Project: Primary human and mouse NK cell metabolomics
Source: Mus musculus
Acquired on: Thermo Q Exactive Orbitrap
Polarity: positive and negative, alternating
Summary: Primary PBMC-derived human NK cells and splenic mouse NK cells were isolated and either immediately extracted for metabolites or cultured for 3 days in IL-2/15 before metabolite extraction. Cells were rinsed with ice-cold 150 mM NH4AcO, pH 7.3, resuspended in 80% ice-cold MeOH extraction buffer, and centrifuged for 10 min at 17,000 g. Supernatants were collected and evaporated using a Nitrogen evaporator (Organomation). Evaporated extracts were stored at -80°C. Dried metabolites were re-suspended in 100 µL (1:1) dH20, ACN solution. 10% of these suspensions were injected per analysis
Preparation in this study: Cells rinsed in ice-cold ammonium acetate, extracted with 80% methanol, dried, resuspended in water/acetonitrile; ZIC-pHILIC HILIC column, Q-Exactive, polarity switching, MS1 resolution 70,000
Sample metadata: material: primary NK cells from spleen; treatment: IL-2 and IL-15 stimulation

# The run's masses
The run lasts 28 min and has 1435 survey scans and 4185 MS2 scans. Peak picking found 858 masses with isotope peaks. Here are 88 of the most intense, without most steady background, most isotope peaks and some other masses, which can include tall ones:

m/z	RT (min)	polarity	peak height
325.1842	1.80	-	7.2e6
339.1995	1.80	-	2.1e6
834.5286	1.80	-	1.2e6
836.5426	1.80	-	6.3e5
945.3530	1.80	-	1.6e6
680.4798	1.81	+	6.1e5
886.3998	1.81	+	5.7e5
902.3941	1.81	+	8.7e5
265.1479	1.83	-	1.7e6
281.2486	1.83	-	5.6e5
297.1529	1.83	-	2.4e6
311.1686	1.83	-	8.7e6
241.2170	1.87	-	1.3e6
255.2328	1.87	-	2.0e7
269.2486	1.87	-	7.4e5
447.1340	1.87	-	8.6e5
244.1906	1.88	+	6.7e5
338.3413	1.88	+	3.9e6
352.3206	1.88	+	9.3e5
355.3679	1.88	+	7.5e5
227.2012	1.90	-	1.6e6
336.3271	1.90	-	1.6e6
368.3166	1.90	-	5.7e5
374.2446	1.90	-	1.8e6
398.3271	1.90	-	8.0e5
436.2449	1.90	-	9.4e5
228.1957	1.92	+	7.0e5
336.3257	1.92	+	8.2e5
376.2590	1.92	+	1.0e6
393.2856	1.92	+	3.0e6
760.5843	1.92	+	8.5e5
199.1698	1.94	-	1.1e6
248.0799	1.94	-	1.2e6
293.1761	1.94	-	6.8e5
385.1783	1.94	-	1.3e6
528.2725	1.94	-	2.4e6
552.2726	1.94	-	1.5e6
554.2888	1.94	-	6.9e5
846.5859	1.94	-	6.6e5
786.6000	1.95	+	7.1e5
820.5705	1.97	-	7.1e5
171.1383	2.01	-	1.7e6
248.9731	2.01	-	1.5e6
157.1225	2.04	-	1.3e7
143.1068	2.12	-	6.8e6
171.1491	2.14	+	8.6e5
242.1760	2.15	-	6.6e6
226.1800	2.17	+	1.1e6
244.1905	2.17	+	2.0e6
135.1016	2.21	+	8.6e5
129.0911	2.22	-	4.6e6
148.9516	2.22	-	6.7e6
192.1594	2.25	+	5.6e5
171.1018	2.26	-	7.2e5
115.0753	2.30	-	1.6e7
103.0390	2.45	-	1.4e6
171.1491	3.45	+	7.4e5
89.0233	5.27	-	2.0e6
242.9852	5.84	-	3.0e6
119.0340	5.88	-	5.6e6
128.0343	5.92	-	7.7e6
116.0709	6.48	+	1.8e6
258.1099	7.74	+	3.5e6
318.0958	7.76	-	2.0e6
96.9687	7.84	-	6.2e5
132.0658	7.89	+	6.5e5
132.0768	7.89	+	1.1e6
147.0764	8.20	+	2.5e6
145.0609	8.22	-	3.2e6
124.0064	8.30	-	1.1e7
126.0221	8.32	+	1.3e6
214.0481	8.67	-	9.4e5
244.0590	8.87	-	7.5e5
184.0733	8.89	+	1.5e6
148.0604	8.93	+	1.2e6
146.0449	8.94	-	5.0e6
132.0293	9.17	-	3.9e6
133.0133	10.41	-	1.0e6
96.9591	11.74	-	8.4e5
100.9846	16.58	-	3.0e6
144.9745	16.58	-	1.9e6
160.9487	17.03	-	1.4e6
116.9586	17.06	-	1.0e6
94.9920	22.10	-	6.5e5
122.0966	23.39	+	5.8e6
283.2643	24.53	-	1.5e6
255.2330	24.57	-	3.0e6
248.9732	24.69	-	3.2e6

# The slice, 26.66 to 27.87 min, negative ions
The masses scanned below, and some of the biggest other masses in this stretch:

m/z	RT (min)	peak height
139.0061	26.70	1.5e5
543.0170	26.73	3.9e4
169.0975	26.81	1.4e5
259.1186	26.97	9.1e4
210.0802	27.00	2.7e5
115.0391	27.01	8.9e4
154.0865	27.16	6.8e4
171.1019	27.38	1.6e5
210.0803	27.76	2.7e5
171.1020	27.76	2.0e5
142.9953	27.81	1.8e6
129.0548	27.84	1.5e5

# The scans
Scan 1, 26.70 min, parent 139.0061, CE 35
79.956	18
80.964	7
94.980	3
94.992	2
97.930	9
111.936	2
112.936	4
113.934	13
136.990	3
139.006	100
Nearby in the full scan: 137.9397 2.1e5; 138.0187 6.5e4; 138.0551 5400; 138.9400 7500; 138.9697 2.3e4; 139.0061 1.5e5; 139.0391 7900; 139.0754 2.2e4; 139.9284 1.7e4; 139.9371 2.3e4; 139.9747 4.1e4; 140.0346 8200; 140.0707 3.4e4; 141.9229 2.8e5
Reads as inorganic or metal-containing ion. (p = 0.80)

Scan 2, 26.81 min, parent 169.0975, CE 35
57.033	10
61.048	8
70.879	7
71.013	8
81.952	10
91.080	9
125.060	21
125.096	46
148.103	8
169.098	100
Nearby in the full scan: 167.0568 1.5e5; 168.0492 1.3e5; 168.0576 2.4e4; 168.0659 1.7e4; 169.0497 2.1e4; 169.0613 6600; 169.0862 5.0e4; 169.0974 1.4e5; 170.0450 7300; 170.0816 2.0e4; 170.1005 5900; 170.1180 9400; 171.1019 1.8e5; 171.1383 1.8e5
Ranked ion formulas (unconfirmed): C8H13N2O2- 0.47. Small ions: 71.013 C3H3O2-, 57.033 C3H5O-.

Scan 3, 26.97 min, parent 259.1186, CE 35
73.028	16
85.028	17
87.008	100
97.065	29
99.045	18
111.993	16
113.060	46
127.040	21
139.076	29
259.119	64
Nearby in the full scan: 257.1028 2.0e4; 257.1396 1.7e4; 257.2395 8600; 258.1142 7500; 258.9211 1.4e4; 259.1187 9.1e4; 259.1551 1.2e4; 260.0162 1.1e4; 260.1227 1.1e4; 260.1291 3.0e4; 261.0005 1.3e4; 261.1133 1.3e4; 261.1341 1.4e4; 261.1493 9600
Fragments: 139.076 C8H11O2-, 113.060 C6H9O2-, 97.065 C6H9O-, 87.008 C3H3O3-. Level 4: C12H19O6-.

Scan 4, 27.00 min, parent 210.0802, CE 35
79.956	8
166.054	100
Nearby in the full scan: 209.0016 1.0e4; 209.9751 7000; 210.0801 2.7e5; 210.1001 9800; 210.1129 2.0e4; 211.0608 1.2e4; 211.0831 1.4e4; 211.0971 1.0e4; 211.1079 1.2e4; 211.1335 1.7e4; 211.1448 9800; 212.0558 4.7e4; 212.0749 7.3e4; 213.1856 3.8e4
Ranked ion formulas (unconfirmed): C7H16NO4S- 0.74. The first would be C7H17NO4S as [M-H]-.

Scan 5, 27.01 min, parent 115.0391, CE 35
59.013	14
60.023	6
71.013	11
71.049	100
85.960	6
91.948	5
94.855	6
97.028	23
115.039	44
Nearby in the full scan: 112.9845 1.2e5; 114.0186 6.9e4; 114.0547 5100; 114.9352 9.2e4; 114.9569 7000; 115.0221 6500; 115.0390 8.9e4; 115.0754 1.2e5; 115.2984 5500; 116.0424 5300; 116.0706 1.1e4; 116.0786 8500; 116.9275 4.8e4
Fragment formulas: 97.028 C5H5O2-, 71.049 C4H7O-, 59.013 C2H3O2-. C5H7O3-; most likely C5H8O3 as [M-H]-. No structure assigned. (p = 0.84) The spectrum may be mixed.
Candidates for C5H8O3 [M-H]-, with the chance of each:
18% 5-oxopentanoate, O=CCCCC(=O)O
7% Levulinic acid, CC(=O)CCC(=O)O
6% 4-hydroxypent-2-enoic acid, CC(O)C=CC(=O)O
4% 2-Methylacetoacetic acid, CC(=O)C(C)C(=O)O
3% 5-hydroxypent-4-enoic acid, O=C(O)CCC=CO (in silico)
62% not listed

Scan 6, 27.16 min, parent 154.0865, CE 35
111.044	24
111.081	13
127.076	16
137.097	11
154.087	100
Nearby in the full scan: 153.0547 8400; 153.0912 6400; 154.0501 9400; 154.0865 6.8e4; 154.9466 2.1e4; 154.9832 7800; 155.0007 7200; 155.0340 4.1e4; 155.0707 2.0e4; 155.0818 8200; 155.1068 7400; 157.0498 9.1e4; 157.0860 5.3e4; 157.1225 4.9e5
Fragment formulas: 127.076 C7H11O2-, 111.081 C7H11O-, 111.044 C6H7O2-. Best ion formula, uncertain: C8H12NO2-. (p = 0.54).
Candidates for C8H13NO2 [M-H]-, with the chance of each:
30% Arecoline, COC(=O)C1=CCCN(C)C1
70% not listed

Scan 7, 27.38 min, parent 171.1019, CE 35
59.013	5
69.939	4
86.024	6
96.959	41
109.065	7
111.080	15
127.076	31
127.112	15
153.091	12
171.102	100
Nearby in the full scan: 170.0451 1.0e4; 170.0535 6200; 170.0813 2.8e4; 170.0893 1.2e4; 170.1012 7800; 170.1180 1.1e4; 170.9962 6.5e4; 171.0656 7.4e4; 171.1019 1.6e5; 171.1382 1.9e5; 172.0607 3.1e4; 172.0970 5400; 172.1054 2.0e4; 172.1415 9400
Best ion formula, uncertain: C9H15O3-. (p = 0.37) The spectrum may be mixed.

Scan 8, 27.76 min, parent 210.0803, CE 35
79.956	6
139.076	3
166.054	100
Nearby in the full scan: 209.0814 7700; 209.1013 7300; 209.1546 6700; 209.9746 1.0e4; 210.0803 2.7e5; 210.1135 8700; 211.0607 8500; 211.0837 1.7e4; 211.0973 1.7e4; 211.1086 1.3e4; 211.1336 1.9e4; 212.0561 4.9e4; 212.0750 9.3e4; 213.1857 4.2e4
Ranked ion formulas (unconfirmed): C7H16NO4S- 0.60. The first would be C7H17NO4S as [M-H]-.

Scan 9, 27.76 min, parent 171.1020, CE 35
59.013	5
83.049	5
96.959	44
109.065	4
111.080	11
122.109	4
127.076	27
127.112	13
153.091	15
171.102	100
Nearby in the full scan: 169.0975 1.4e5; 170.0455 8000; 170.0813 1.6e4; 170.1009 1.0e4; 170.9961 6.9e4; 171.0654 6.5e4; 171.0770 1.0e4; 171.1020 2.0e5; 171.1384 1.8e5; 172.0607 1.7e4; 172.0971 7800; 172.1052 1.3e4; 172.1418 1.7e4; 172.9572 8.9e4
Fragment formulas: 153.091 C9H13O2-, 127.112 C8H15O-, 127.076 C7H11O2-, 111.080 C7H11O-, 83.049 C5H7O-, 59.013 C2H3O2-. Best ion formula, uncertain: C9H15O3-. (p = 0.90) The spectrum may be mixed.

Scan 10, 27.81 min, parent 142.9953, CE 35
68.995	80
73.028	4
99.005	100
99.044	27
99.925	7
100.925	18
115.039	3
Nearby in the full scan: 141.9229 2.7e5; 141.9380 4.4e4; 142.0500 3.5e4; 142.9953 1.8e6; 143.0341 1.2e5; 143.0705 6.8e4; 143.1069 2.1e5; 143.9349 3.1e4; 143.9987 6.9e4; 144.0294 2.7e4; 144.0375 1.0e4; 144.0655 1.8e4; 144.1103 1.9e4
Precursor loses CO2 to 99.005, C2H2O3 to 68.995.

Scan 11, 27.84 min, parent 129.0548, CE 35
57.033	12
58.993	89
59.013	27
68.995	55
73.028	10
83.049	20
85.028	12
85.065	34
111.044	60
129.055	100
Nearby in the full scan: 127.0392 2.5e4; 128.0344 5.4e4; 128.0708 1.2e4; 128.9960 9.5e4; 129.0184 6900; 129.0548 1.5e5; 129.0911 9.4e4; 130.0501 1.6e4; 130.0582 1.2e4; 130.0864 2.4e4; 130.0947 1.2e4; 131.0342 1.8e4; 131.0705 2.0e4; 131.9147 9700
Fragment formulas: 111.044 C6H7O2-, 85.065 C5H9O-, 83.049 C5H7O-, 59.013 C2H3O2-. Best ion formula, uncertain: C6H9O3-. (p = 0.77) The spectrum may be mixed.

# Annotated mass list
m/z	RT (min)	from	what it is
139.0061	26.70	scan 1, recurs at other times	probably an inorganic or metal-containing ion (perhaps background, or a peak's tail)
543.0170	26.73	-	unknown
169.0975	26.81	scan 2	unknown
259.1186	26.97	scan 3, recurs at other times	C12H19O6- (perhaps background, or a peak's tail)
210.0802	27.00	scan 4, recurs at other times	unknown (perhaps background, or a peak's tail)
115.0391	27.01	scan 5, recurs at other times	probably C5H8O3 [M-H]- (the spectrum may be mixed) (perhaps background, or a peak's tail)
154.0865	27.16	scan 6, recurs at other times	tentatively C8H12NO2- (perhaps background, or a peak's tail)
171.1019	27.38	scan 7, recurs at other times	tentatively C9H15O3- (the spectrum may be mixed) (perhaps background, or a peak's tail)
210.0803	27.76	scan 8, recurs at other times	unknown (perhaps background, or a peak's tail)
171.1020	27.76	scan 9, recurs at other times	tentatively C9H15O3- (the spectrum may be mixed) (perhaps background, or a peak's tail)
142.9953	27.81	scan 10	unknown
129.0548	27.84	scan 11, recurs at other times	tentatively C6H9O3- (the spectrum may be mixed) (perhaps background, or a peak's tail)